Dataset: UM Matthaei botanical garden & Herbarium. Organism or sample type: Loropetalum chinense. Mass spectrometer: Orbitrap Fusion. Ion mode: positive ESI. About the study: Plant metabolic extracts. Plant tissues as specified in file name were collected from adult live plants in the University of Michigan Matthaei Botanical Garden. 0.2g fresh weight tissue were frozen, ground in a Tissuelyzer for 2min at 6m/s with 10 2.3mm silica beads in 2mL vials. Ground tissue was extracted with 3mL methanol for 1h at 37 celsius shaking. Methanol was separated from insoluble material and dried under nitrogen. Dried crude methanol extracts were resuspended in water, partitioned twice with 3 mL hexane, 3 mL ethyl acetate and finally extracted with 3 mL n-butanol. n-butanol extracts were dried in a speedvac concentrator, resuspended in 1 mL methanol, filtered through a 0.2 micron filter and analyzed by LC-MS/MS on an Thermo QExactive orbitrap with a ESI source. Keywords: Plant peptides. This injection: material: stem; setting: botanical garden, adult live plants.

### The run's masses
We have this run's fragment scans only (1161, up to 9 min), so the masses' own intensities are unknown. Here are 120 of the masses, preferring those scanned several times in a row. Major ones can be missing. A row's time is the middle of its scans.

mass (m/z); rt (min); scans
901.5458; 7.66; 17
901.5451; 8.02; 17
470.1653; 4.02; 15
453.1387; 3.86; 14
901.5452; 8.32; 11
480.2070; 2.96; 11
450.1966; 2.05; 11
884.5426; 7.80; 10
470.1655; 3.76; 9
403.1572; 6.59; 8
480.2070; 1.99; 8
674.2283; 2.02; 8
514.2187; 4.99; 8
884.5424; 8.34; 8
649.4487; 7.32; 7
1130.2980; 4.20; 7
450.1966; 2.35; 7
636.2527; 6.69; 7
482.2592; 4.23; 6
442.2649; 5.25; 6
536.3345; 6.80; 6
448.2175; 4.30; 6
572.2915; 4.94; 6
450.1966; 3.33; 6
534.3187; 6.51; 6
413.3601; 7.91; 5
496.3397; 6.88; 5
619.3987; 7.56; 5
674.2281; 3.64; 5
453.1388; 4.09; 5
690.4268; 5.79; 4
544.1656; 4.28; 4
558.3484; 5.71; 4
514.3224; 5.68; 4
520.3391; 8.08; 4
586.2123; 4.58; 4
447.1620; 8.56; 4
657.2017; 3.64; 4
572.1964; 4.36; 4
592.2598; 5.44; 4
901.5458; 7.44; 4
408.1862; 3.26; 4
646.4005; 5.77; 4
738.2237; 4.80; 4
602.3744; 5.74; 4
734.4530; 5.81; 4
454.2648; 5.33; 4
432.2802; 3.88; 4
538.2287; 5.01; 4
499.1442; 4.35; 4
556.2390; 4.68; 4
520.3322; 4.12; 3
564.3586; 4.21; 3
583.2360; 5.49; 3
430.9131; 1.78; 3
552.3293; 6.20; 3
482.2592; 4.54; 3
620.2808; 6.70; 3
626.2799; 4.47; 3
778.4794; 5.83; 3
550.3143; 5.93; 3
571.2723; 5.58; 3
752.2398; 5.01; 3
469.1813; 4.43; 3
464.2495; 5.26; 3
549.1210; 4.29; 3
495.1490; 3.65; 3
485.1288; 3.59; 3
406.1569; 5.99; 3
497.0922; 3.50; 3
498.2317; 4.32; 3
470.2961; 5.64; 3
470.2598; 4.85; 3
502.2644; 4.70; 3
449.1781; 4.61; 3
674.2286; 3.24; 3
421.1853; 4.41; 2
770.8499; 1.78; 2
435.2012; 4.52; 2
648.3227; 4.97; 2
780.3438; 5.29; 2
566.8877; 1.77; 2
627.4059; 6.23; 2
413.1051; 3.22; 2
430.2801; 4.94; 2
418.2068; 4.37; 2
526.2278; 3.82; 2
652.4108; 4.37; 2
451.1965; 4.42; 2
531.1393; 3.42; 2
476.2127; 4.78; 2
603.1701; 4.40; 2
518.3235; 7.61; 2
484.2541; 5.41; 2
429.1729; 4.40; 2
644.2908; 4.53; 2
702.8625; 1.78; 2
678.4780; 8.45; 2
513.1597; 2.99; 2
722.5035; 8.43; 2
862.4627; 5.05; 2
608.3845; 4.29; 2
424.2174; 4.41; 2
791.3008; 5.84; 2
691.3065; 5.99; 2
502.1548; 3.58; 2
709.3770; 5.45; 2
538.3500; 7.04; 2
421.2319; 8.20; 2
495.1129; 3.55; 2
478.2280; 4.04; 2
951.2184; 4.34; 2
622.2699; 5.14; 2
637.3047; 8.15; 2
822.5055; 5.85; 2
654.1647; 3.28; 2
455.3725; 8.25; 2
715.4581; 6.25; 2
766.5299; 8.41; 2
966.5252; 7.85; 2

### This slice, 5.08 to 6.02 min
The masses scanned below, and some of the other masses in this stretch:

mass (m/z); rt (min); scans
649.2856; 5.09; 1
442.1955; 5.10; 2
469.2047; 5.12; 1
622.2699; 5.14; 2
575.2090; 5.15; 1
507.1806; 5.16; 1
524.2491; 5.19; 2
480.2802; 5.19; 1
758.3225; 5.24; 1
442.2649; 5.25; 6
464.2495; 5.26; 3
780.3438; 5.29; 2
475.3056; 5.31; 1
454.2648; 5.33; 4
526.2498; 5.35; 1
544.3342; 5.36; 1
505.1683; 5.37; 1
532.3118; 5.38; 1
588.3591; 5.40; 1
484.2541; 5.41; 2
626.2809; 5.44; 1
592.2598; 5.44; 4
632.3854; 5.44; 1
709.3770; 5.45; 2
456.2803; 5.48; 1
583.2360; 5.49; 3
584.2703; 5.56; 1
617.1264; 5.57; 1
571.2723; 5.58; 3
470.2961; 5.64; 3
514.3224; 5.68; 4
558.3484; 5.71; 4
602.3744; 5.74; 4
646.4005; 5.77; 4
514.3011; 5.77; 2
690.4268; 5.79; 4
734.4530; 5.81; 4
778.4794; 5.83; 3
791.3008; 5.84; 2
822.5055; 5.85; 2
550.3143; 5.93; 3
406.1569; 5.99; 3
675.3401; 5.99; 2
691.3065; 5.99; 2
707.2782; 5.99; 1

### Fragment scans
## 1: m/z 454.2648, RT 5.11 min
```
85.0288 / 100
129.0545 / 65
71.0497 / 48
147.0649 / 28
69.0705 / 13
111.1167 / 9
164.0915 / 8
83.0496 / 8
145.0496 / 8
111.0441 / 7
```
Ion C20H40NO10+, likely [M+NH4]+ of C20H36O10; structure open. Confidence 0.99. Class: Fatty Acyls.
Ranked candidates for C20H36O10 [M+NH4]+: C=CC(CCCCC)OC1OC(COC2OC(C)C(O)C(O)C2O)C(O)C(O)C1O, p=0.10 | something else, p=0.90
Annotated peaks: m/z 69.0705 C5H9+ | m/z 71.0497 C4H7O+ | m/z 83.0496 C5H7O+ | m/z 85.0288 C4H5O2+ | m/z 111.0441 C6H7O2+ | m/z 111.1167 C8H15+ | m/z 129.0545 C6H9O3+ | m/z 145.0496 C6H9O4+ | m/z 147.0649 C6H11O4+ | m/z 164.0915 C6H14NO4+

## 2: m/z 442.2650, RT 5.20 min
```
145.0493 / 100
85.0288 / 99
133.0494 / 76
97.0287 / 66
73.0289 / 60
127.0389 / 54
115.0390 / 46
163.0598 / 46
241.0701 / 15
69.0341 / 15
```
Neutral formula C19H36O10 ([M+NH4]+); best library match 2-octoxy-6-[[(2S,3R,4S,5R)-3,4,5-trihydroxyoxan-2-yl]oxymethyl]oxane-3,4,5-triol, SMILES CCCCCCCCOC1OC(COC2OCC(O)C(O)C2O)C(O)C(O)C1O. No standard was run, so an isomer is possible.
Annotated peaks: m/z 69.0341 C4H5O+ | m/z 73.0289 C3H5O2+ | m/z 85.0288 C4H5O2+ | m/z 97.0287 C5H5O2+ | m/z 115.0390 C5H7O3+ | m/z 127.0389 C6H7O3+ | m/z 133.0494 C5H9O4+ | m/z 145.0493 C6H9O4+ | m/z 163.0598 C6H11O5+ | m/z 241.0701 C11H13O6+

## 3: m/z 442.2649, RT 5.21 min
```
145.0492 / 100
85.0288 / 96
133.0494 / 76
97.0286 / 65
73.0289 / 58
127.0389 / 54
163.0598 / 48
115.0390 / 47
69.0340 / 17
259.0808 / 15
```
[M+NH4]+, C19H36O10, C(CC)CCCCCOC1OC(COC2OCC(O)C(O)C2O)C(O)C(O)C1O, 2-octoxy-6-[[(2S,3R,4S,5R)-3,4,5-trihydroxyoxan-2-yl]oxymethyl]oxane-3,4,5-triol [level 2] No standard was run, so an isomer is possible.
Annotated peaks: m/z 69.0340 C4H5O+ | m/z 73.0289 C3H5O2+ | m/z 85.0288 C4H5O2+ | m/z 97.0286 C5H5O2+ | m/z 115.0390 C5H7O3+ | m/z 127.0389 C6H7O3+ | m/z 133.0494 C5H9O4+ | m/z 145.0492 C6H9O4+ | m/z 163.0598 C6H11O5+

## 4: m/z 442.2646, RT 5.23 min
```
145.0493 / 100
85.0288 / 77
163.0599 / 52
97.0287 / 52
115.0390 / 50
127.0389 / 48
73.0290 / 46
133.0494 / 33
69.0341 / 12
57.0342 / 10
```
Neutral formula C19H36O10 ([M+NH4]+); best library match 2-octoxy-6-[[(2S,3R,4S,5R)-3,4,5-trihydroxyoxan-2-yl]oxymethyl]oxane-3,4,5-triol, SMILES CCCCCCCCOC1OC(COC2OCC(O)C(O)C2O)C(O)C(O)C1O. Isomers are not excluded.
Annotated peaks: m/z 57.0342 C3H5O+ | m/z 69.0341 C4H5O+ | m/z 73.0290 C3H5O2+ | m/z 85.0288 C4H5O2+ | m/z 97.0287 C5H5O2+ | m/z 115.0390 C5H7O3+ | m/z 127.0389 C6H7O3+ | m/z 133.0494 C5H9O4+ | m/z 145.0493 C6H9O4+ | m/z 163.0599 C6H11O5+

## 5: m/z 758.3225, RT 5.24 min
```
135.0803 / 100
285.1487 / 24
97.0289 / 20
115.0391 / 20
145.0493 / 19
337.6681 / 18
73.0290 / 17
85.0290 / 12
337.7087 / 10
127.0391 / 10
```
Best ion formula, uncertain: C35H52NO17+. Confidence 0.80.
Annotated peaks: m/z 73.0290 C3H5O2+ | m/z 85.0290 C4H5O2+ | m/z 97.0289 C5H5O2+ | m/z 115.0391 C5H7O3+ | m/z 127.0391 C6H7O3+ | m/z 135.0803 C9H11O+ | m/z 145.0493 C6H9O4+ | m/z 285.1487 C18H21O3+

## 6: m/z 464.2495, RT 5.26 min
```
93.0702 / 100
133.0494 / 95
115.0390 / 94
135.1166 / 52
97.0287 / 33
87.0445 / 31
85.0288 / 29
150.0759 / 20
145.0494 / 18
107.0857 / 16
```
Ion C21H38NO10+, likely [M+NH4]+ of C21H34O10; structure open. Confidence 1.00.
Ranked candidates for C21H34O10 [M+NH4]+: CC1(C)C2CC=C(COC3OC(COC4OCC(O)(CO)C4O)C(O)C(O)C3O)C1C2, p=0.07 | CC1(C)C2CC=C(COC3OC(COC4OC(CO)C(O)C4O)C(O)C(O)C3O)C1C2, p=0.06 | CC1(C)C2C=C(COC3OC(COC4OCC(O)(CO)C4O)C(O)C(O)C3O)CC1C2, p=0.06 | CC1(C)C2CC=C(COC3OC(COC4OCC(O)C(O)C4O)C(O)C(O)C3O)C1C2, p=0.05 | something else, p=0.76
Annotated peaks: m/z 85.0288 C4H5O2+ | m/z 87.0445 C4H7O2+ | m/z 93.0702 C7H9+ | m/z 97.0287 C5H5O2+ | m/z 107.0857 C8H11+ | m/z 115.0390 C5H7O3+ | m/z 133.0494 C5H9O4+ | m/z 135.1166 C10H15+ | m/z 145.0494 C6H9O4+ | m/z 150.0759 C5H12NO4+

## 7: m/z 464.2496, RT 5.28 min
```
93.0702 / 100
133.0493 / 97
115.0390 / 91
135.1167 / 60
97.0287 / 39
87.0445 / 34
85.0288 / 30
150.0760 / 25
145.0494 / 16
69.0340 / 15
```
The ion is C21H38NO10+. Confidence 1.00.
Annotated peaks: m/z 69.0340 C4H5O+ | m/z 85.0288 C4H5O2+ | m/z 87.0445 C4H7O2+ | m/z 93.0702 C7H9+ | m/z 97.0287 C5H5O2+ | m/z 115.0390 C5H7O3+ | m/z 133.0493 C5H9O4+ | m/z 135.1167 C10H15+ | m/z 145.0494 C6H9O4+ | m/z 150.0760 C5H12NO4+

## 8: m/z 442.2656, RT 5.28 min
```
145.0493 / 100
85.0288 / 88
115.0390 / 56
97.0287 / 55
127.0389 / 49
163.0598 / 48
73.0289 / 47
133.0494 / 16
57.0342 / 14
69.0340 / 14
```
C19H36O10, seen as [M+NH4]+. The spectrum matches 2-octoxy-6-[[(2S,3R,4S,5R)-3,4,5-trihydroxyoxan-2-yl]oxymethyl]oxane-3,4,5-triol, C1(O)COC(OCC2OC(OCCCCCCCC)C(O)C(O)C2O)C(O)C1O (MSI level 2). A positional isomer or stereoisomer could give the same spectrum.
Annotated peaks: m/z 57.0342 C3H5O+ | m/z 69.0340 C4H5O+ | m/z 73.0289 C3H5O2+ | m/z 85.0288 C4H5O2+ | m/z 97.0287 C5H5O2+ | m/z 115.0390 C5H7O3+ | m/z 127.0389 C6H7O3+ | m/z 133.0494 C5H9O4+ | m/z 145.0493 C6H9O4+ | m/z 163.0598 C6H11O5+

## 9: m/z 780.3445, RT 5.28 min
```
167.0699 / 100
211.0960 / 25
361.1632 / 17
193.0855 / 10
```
Ion C38H54NO16+, likely [M+NH4]+ of C38H50O16; structure open. Confidence 0.82.
Annotated peaks: m/z 167.0699 C9H11O3+ | m/z 193.0855 C11H13O3+ | m/z 211.0960 C11H15O4+

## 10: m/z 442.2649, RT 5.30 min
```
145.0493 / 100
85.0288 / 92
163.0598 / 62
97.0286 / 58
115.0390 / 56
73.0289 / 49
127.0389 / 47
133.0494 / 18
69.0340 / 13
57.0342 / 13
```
Neutral formula C19H36O10 ([M+NH4]+); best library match 2-octoxy-6-[[(2S,3R,4S,5R)-3,4,5-trihydroxyoxan-2-yl]oxymethyl]oxane-3,4,5-triol, SMILES CCCCCCCCOC1OC(COC2OCC(O)C(O)C2O)C(O)C(O)C1O. Isomers are not excluded.
Annotated peaks: m/z 57.0342 C3H5O+ | m/z 69.0340 C4H5O+ | m/z 73.0289 C3H5O2+ | m/z 85.0288 C4H5O2+ | m/z 97.0286 C5H5O2+ | m/z 115.0390 C5H7O3+ | m/z 127.0389 C6H7O3+ | m/z 133.0494 C5H9O4+ | m/z 145.0493 C6H9O4+ | m/z 163.0598 C6H11O5+

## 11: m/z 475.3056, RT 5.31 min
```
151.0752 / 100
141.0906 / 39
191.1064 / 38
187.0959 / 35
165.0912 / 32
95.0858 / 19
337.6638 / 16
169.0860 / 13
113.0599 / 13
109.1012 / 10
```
The ion is C28H43O6+. Confidence 0.99.
Annotated peaks: m/z 95.0858 C7H11+ | m/z 109.1012 C8H13+ | m/z 113.0599 C6H9O2+ | m/z 141.0906 C8H13O2+ | m/z 151.0752 C9H11O2+ | m/z 165.0912 C10H13O2+ | m/z 169.0860 C9H13O3+ | m/z 187.0959 C9H15O4+ | m/z 191.1064 C12H15O2+

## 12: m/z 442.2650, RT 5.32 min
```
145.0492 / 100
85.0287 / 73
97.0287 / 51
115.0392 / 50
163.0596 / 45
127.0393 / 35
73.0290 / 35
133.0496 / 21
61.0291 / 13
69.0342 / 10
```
Putatively 2-octoxy-6-[[(2S,3R,4S,5R)-3,4,5-trihydroxyoxan-2-yl]oxymethyl]oxane-3,4,5-triol (C19H36O10, [M+NH4]+): O1CC(O)C(O)C(O)C1OCC1OC(OCCCCCCCC)C(O)C(O)C1O Regioisomers cannot be ruled out by MS2.
Annotated peaks: m/z 61.0291 C2H5O2+ | m/z 69.0342 C4H5O+ | m/z 73.0290 C3H5O2+ | m/z 85.0287 C4H5O2+ | m/z 97.0287 C5H5O2+ | m/z 115.0392 C5H7O3+ | m/z 127.0393 C6H7O3+ | m/z 133.0496 C5H9O4+ | m/z 145.0492 C6H9O4+ | m/z 163.0596 C6H11O5+

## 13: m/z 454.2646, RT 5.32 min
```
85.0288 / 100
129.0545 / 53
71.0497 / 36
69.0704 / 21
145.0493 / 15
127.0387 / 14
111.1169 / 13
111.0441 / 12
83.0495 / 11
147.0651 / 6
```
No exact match. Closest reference: 1-Octen-3-yl primeveroside, C=CC(CCCCC)OC1OC(COC2OCC(O)C(O)C2O)C(O)C(O)C1O ([M+NH4]+ 440.2490), shifted by +14.0157 (+CH2). Ion C20H40NO10+, neutral C20H36O10. Suggests one more CH2 (methylated form or homolog). The link is tentative.
Annotated peaks: m/z 69.0704 C5H9+ | m/z 71.0497 C4H7O+ | m/z 83.0495 C5H7O+ | m/z 85.0288 C4H5O2+ | m/z 111.0441 C6H7O2+ | m/z 111.1169 C8H15+ | m/z 127.0387 C6H7O3+ | m/z 129.0545 C6H9O3+ | m/z 145.0493 C6H9O4+ | m/z 147.0651 C6H11O4+

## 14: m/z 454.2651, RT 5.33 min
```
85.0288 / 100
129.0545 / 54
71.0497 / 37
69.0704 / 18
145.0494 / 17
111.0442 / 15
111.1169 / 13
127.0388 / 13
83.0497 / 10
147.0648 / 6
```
Ion C20H40NO10+, likely [M+NH4]+ of C20H36O10; structure open. Confidence 0.99.
Ranked candidates for C20H36O10 [M+NH4]+: C=CC(CCCCC)OC1OC(COC2OC(C)C(O)C(O)C2O)C(O)C(O)C1O, p=0.10 | something else, p=0.90
Annotated peaks: m/z 69.0704 C5H9+ | m/z 71.0497 C4H7O+ | m/z 83.0497 C5H7O+ | m/z 85.0288 C4H5O2+ | m/z 111.0442 C6H7O2+ | m/z 111.1169 C8H15+ | m/z 127.0388 C6H7O3+ | m/z 129.0545 C6H9O3+ | m/z 145.0494 C6H9O4+ | m/z 147.0648 C6H11O4+

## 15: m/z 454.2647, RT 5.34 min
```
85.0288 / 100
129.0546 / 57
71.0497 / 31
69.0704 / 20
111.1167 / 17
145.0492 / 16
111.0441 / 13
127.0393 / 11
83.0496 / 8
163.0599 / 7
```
Ion C20H40NO10+, likely [M+NH4]+ of C20H36O10; structure open. Confidence 0.99.
Ranked candidates for C20H36O10 [M+NH4]+: C=CC(CCCCC)OC1OC(COC2OC(C)C(O)C(O)C2O)C(O)C(O)C1O, p=0.10 | something else, p=0.90
Annotated peaks: m/z 69.0704 C5H9+ | m/z 71.0497 C4H7O+ | m/z 83.0496 C5H7O+ | m/z 85.0288 C4H5O2+ | m/z 111.0441 C6H7O2+ | m/z 111.1167 C8H15+ | m/z 127.0393 C6H7O3+ | m/z 129.0546 C6H9O3+ | m/z 145.0492 C6H9O4+ | m/z 163.0599 C6H11O5+

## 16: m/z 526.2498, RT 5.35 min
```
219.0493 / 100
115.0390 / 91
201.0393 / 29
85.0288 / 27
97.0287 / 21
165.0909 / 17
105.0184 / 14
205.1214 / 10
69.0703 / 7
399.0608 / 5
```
Ion C22H40NO13+, likely [M+NH4]+ of C22H36O13; structure open. A better scan would help confirm this. Confidence 0.72.
Annotated peaks: m/z 69.0703 C5H9+ | m/z 85.0288 C4H5O2+ | m/z 97.0287 C5H5O2+ | m/z 105.0184 C3H5O4+ | m/z 115.0390 C5H7O3+ | m/z 165.0909 C10H13O2+ | m/z 201.0393 C8H9O6+ | m/z 205.1214 C13H17O2+ | m/z 219.0493 C8H11O7+

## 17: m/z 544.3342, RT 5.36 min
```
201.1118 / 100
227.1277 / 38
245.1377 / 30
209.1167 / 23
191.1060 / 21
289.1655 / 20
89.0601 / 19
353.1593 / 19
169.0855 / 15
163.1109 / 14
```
Low-mass fragments fit 89.0601 C4H9O2+. Formula: undetermined. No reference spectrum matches.

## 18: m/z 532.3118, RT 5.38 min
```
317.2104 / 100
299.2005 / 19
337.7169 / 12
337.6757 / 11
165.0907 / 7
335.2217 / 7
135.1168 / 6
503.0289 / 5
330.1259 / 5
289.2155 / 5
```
The ion is C26H46NO10+. Much of the strong signal is not assigned to this ion.

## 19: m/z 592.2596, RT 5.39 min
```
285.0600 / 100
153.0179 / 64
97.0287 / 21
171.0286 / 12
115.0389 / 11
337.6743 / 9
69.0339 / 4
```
Ion C26H42NO14+, likely [M+NH4]+ of C26H38O14; structure open. Confidence 0.96.
Annotated peaks: m/z 69.0339 C4H5O+ | m/z 97.0287 C5H5O2+ | m/z 115.0389 C5H7O3+ | m/z 153.0179 C7H5O4+ | m/z 171.0286 C7H7O5+ | m/z 285.0600 C12H13O8+

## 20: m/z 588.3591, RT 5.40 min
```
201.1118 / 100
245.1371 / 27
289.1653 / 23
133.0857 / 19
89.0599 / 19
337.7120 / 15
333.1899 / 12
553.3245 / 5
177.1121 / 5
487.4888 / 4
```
Ion C26H54NO13+, likely [M+NH4]+ of C26H50O13; structure open. Confidence 0.96.
Ranked candidates for C26H50O13 [M+NH4]+: O=C(CCCCCCC(=O)OCCOCCOCCOCCOCCO)OCCOCCOCCOCCO (in silico), p=0.19 | something else, p=0.81
Annotated peaks: m/z 89.0599 C4H9O2+ | m/z 133.0857 C6H13O3+ | m/z 177.1121 C8H17O4+ | m/z 201.1118 C10H17O4+ | m/z 289.1653 C14H25O6+

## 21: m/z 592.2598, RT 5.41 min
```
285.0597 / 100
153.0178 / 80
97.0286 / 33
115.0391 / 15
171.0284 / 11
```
Ion C26H42NO14+, likely [M+NH4]+ of C26H38O14; structure open. Confidence 0.96.
Annotated peaks: m/z 97.0286 C5H5O2+ | m/z 115.0391 C5H7O3+ | m/z 153.0178 C7H5O4+ | m/z 171.0284 C7H7O5+ | m/z 285.0597 C12H13O8+

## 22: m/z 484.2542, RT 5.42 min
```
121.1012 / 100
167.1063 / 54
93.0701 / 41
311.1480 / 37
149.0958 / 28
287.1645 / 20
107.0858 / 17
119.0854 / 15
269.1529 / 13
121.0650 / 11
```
Ion C24H38NO9+, likely [M+NH4]+ of C24H34O9; structure open. Confidence 0.99.
Annotated peaks: m/z 93.0701 C7H9+ | m/z 107.0858 C8H11+ | m/z 119.0854 C9H11+ | m/z 121.0650 C8H9O+ | m/z 121.1012 C9H13+ | m/z 149.0958 C10H13O+ | m/z 167.1063 C10H15O2+ | m/z 287.1645 C18H23O3+ | m/z 311.1480 C16H23O6+

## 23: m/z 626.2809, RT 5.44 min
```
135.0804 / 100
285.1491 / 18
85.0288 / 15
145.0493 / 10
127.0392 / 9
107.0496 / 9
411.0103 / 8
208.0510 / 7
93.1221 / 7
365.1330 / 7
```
Best ion formula, uncertain: C30H44NO13+. Confidence 0.51.
Annotated peaks: m/z 85.0288 C4H5O2+ | m/z 107.0496 C7H7O+ | m/z 127.0392 C6H7O3+ | m/z 135.0804 C9H11O+ | m/z 145.0493 C6H9O4+ | m/z 285.1491 C18H21O3+

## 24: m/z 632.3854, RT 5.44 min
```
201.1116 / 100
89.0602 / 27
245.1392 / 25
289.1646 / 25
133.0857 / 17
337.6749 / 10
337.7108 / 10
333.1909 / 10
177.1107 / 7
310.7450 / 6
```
Ion C28H58NO14+, likely [M+NH4]+ of C28H54O14; structure open. Confidence 0.96.
Ranked candidates for C28H54O14 [M+NH4]+: O=C(CCCCCCC(=O)OCCOCCOCCOCCOCCO)OCCOCCOCCOCCOCCO (in silico), p=0.13 | O=C(O)CCCCCCC(=O)OCCOCCOCCOCCOCCOCCOCCOCCOCCOCCO (in silico), p=0.06 | something else, p=0.81
Annotated peaks: m/z 89.0602 C4H9O2+ | m/z 133.0857 C6H13O3+ | m/z 201.1116 C10H17O4+ | m/z 245.1392 C12H21O5+ | m/z 289.1646 C14H25O6+ | m/z 333.1909 C16H29O7+

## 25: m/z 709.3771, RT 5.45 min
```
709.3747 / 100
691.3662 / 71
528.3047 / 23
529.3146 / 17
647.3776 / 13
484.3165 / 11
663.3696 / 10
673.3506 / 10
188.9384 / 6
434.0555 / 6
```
Mass differences fit H2O to 691.3662, C6H12O6 to 529.3146. Tentative formulas, best first: C35H58NaO13+ 0.64. Top candidate: [M+Na]+ of C35H58O13. If C35H58NaO13+: fragment formulas: 691.3662 C35H56NaO12+, 663.3696 C34H56NaO11+, 647.3776 C34H56NaO10+, 529.3146 C29H46NaO7+. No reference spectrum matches.

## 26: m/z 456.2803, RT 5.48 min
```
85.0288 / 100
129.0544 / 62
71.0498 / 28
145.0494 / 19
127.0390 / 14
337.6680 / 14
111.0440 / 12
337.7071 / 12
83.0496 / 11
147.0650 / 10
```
Tentatively CCCCCCCCOC1OC(COC2OC(C)C(O)C(O)C2O)C(O)C(O)C1O or a related isomer (C20H38O10, [M+NH4]+). Confidence 0.50. Class: Fatty Acyls.
Ranked candidates for C20H38O10 [M+NH4]+: CCCCCCCCOC1OC(COC2OC(C)C(O)C(O)C2O)C(O)C(O)C1O, p=0.16 | CCCCCCCCOC1OC(CO)C(O)C(O)C1OC1OC(C)C(O)C(O)C1O, p=0.05 | CCCCCCCCOC1OC(CO)C(OC2OC(C)C(O)C(O)C2O)C(O)C1O, p=0.05 | CCCCCCCCOC1OC(CO)C(O)C(OC2OC(C)C(O)C(O)C2O)C1O, p=0.04 | something else, p=0.70
Annotated peaks: m/z 71.0498 C4H7O+ | m/z 83.0496 C5H7O+ | m/z 85.0288 C4H5O2+ | m/z 111.0440 C6H7O2+ | m/z 127.0390 C6H7O3+ | m/z 129.0544 C6H9O3+ | m/z 145.0494 C6H9O4+ | m/z 147.0650 C6H11O4+

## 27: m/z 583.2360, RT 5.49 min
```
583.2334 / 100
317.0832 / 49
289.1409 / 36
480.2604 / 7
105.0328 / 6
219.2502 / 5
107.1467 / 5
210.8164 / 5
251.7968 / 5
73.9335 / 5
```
The ion is C26H40NaO13+.

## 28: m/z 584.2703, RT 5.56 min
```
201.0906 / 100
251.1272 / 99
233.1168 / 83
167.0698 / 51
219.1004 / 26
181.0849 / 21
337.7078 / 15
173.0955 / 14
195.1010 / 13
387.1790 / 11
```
Ion C28H42NO12+, likely [M+NH4]+ of C28H38O12; structure open. Confidence 0.96.
Ranked candidates for C28H38O12 [M+NH4]+: COc1cc(C2OC(c3cc(OC)c(OC4OC(CO)C(O)C(O)C4O)c(OC)c3)C(C)C2C)cc(OC)c1O (in silico), p=0.14 | something else, p=0.86
Annotated peaks: m/z 167.0698 C9H11O3+ | m/z 173.0955 C12H13O+ | m/z 195.1010 C11H15O3+ | m/z 201.0906 C13H13O2+ | m/z 233.1168 C14H17O3+ | m/z 251.1272 C14H19O4+ | m/z 387.1790 C22H27O6+

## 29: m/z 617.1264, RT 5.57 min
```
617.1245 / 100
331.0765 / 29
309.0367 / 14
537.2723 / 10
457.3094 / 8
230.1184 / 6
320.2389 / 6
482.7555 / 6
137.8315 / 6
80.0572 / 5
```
Tentatively Tiliroside, O=C(C=Cc1ccc(O)cc1)OCC1OC(Oc2c(-c3ccc(O)cc3)oc3cc(O)cc(O)c3c2=O)C(O)C(O)C1O or a related isomer (C30H26O13, [M+Na]+).

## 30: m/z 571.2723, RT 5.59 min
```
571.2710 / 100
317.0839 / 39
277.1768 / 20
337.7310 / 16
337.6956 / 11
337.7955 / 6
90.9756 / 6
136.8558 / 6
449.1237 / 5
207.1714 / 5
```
Best ion formula, uncertain: C26H44NaO12+. Confidence 0.81.
Annotated peaks: m/z 207.1714 C12H24NaO+ | m/z 277.1768 C15H26NaO3+ | m/z 317.0839 C11H18NaO9+ | m/z 571.2710 C26H44NaO12+ (precursor)

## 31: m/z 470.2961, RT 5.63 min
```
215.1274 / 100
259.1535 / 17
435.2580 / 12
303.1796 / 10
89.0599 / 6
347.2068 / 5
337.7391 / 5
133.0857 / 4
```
Ion C21H44NO10+, likely [M+NH4]+ of C21H40O10; structure open. Confidence 0.98.
Ranked candidates for C21H40O10 [M+NH4]+: O=C(O)CCCCCCCC(=O)OCCOCCOCCOCCOCCOCCO (in silico), p=0.21 | something else, p=0.79
Annotated peaks: m/z 89.0599 C4H9O2+ | m/z 133.0857 C6H13O3+ | m/z 215.1274 C11H19O4+ | m/z 435.2580 C21H39O9+ (H2O + NH3 lost)

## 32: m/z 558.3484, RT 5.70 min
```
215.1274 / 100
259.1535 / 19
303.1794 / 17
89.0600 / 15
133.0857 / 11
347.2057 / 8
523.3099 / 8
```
Ion C25H52NO12+, likely [M+NH4]+ of C25H48O12; structure open. Confidence 1.00.
Ranked candidates for C25H48O12 [M+NH4]+: O=C(O)CCCCCCCC(=O)OCCOCCOCCOCCOCCOCCOCCOCCO (in silico), p=0.13 | O=C(CCCCCCCC(=O)OCCOCCOCCOCCO)OCCOCCOCCOCCO (in silico), p=0.09 | something else, p=0.78
Annotated peaks: m/z 89.0600 C4H9O2+ | m/z 133.0857 C6H13O3+ | m/z 215.1274 C11H19O4+ | m/z 259.1535 C13H23O5+ | m/z 303.1794 C15H27O6+ | m/z 523.3099 C25H47O11+ (H2O + NH3 lost)

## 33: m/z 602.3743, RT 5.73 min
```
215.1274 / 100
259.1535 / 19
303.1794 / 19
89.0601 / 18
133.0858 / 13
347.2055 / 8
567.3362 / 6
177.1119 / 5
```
Ion C27H56NO13+, likely [M+NH4]+ of C27H52O13; structure open. Confidence 0.98.
Ranked candidates for C27H52O13 [M+NH4]+: O=C(O)CCCCCCCC(=O)OCCOCCOCCOCCOCCOCCOCCOCCOCCO (in silico), p=0.15 | O=C(CCCCCCCC(=O)OCCOCCOCCOCCOCCO)OCCOCCOCCOCCO (in silico), p=0.07 | something else, p=0.78
Annotated peaks: m/z 89.0601 C4H9O2+ | m/z 133.0858 C6H13O3+ | m/z 177.1119 C8H17O4+ | m/z 215.1274 C11H19O4+ | m/z 259.1535 C13H23O5+ | m/z 303.1794 C15H27O6+ | m/z 567.3362 C27H51O12+ (H2O + NH3 lost)

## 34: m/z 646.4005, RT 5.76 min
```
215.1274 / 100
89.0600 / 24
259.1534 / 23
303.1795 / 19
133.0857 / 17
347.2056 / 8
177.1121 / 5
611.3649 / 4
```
Ion C29H60NO14+, likely [M+NH4]+ of C29H56O14; structure open. Confidence 0.99.
Ranked candidates for C29H56O14 [M+NH4]+: O=C(O)CCCCCCCC(=O)OCCOCCOCCOCCOCCOCCOCCOCCOCCOCCO (in silico), p=0.16 | something else, p=0.84
Annotated peaks: m/z 89.0600 C4H9O2+ | m/z 133.0857 C6H13O3+ | m/z 177.1121 C8H17O4+ | m/z 215.1274 C11H19O4+ | m/z 259.1534 C13H23O5+ | m/z 303.1795 C15H27O6+ | m/z 347.2056 C17H31O7+ | m/z 611.3649 C29H55O13+ (H2O + NH3 lost)

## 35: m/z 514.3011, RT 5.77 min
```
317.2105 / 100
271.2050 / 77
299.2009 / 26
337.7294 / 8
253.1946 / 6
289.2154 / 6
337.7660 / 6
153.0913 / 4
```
Ion C26H44NO9+, likely [M+NH4]+ of C26H40O9; structure open. Confidence 0.98.
Annotated peaks: m/z 153.0913 C9H13O2+ | m/z 253.1946 C19H25+ | m/z 271.2050 C19H27O+ | m/z 289.2154 C19H29O2+ | m/z 317.2105 C20H29O3+

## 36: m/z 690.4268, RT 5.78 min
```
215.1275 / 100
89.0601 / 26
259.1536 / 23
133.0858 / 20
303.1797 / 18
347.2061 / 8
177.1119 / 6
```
Ion C31H64NO15+, likely [M+NH4]+ of C31H60O15; structure open. Confidence 0.99.
Ranked candidates for C31H60O15 [M+NH4]+: O=C(O)CCCCCCCC(=O)OCCOCCOCCOCCOCCOCCOCCOCCOCCOCCOCCO (in silico), p=0.20 | something else, p=0.80
Annotated peaks: m/z 89.0601 C4H9O2+ | m/z 133.0858 C6H13O3+ | m/z 177.1119 C8H17O4+ | m/z 215.1275 C11H19O4+ | m/z 259.1536 C13H23O5+ | m/z 303.1797 C15H27O6+ | m/z 347.2061 C17H31O7+

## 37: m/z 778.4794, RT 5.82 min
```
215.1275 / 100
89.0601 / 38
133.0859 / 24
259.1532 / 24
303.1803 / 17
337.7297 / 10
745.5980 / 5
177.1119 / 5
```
Ion C35H72NO17+, likely [M+NH4]+ of C35H68O17; structure open. Confidence 0.97.
Ranked candidates for C35H68O17 [M+NH4]+: O=C(O)CCCCCCCC(=O)OCCOCCOCCOCCOCCOCCOCCOCCOCCOCCOCCOCCOCCO (in silico), p=0.22 | something else, p=0.78
Annotated peaks: m/z 89.0601 C4H9O2+ | m/z 133.0859 C6H13O3+ | m/z 177.1119 C8H17O4+ | m/z 215.1275 C11H19O4+ | m/z 259.1532 C13H23O5+ | m/z 303.1803 C15H27O6+

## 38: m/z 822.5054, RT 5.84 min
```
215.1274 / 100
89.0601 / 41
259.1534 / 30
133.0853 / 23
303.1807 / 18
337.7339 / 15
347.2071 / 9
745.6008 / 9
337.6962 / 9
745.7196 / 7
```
Ion C37H76NO18+, likely [M+NH4]+ of C37H72O18; structure open. Confidence 0.92.
Ranked candidates for C37H72O18 [M+NH4]+: O=C(O)CCCCCCCC(=O)OCCOCCOCCOCCOCCOCCOCCOCCOCCOCCOCCOCCOCCOCCO (in silico), p=0.17 | something else, p=0.83
Annotated peaks: m/z 89.0601 C4H9O2+ | m/z 133.0853 C6H13O3+ | m/z 215.1274 C11H19O4+ | m/z 259.1534 C13H23O5+ | m/z 303.1807 C15H27O6+ | m/z 347.2071 C17H31O7+

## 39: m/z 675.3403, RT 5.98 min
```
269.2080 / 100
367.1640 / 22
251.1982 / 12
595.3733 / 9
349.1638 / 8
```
Formula: undetermined. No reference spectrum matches.

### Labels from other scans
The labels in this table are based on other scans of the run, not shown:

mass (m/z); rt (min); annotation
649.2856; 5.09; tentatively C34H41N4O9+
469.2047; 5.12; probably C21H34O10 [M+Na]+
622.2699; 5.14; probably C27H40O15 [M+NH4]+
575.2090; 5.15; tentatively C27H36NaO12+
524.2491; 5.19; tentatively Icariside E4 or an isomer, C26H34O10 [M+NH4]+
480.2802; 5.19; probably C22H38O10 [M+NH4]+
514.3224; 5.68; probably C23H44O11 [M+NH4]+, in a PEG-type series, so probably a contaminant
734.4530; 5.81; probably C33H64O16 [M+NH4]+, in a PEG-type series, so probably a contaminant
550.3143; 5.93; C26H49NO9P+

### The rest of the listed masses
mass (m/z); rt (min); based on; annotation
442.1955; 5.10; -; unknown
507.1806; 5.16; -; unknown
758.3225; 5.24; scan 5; tentatively C35H52NO17+
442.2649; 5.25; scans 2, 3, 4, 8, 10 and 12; putatively 2-octoxy-6-[[(2S,3R,4S,5R)-3,4,5-trihydroxyoxan-2-yl]oxymethyl]oxane-3,4,5-triol or an isomer, C19H36O10 [M+NH4]+
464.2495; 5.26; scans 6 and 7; probably C21H34O10 [M+NH4]+
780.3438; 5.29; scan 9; probably C38H50O16 [M+NH4]+
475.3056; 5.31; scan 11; C28H43O6+
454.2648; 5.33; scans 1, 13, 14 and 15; probably C20H36O10 [M+NH4]+
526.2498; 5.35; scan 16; probably C22H36O13 [M+NH4]+
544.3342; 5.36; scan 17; unknown
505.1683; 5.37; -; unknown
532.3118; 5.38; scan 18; probably C26H46NO10+ (the spectrum may be mixed)
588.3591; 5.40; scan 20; probably C26H50O13 [M+NH4]+
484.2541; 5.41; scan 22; probably C24H34O9 [M+NH4]+
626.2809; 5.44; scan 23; tentatively C30H44NO13+
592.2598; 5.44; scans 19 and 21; probably C26H38O14 [M+NH4]+
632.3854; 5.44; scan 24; probably C28H54O14 [M+NH4]+
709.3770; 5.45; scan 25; unknown
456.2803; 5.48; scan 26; tentatively CCCCCCCCOC1OC(COC2OC(C)C(O)C(O)C2O)C(O)C(O)C1O or an isomer, C20H38O10 [M+NH4]+
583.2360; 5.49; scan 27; probably C26H40NaO13+
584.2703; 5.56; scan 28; probably C28H38O12 [M+NH4]+
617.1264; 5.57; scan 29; tentatively Tiliroside or an isomer, C30H26O13 [M+Na]+
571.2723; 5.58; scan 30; tentatively C26H44NaO12+
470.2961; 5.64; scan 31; probably C21H40O10 [M+NH4]+, in a PEG-type series, so probably a contaminant
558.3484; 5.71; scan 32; probably C25H48O12 [M+NH4]+, in a PEG-type series, so probably a contaminant
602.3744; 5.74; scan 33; probably C27H52O13 [M+NH4]+, in a PEG-type series, so probably a contaminant
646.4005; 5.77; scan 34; probably C29H56O14 [M+NH4]+, in a PEG-type series, so probably a contaminant
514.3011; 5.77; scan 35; probably C26H40O9 [M+NH4]+
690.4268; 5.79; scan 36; probably C31H60O15 [M+NH4]+, in a PEG-type series, so probably a contaminant
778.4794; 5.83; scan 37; probably C35H68O17 [M+NH4]+, in a PEG-type series, so probably a contaminant
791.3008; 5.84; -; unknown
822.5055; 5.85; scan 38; probably C37H72O18 [M+NH4]+, in a PEG-type series, so probably a contaminant
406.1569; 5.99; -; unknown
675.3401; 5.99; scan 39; unknown
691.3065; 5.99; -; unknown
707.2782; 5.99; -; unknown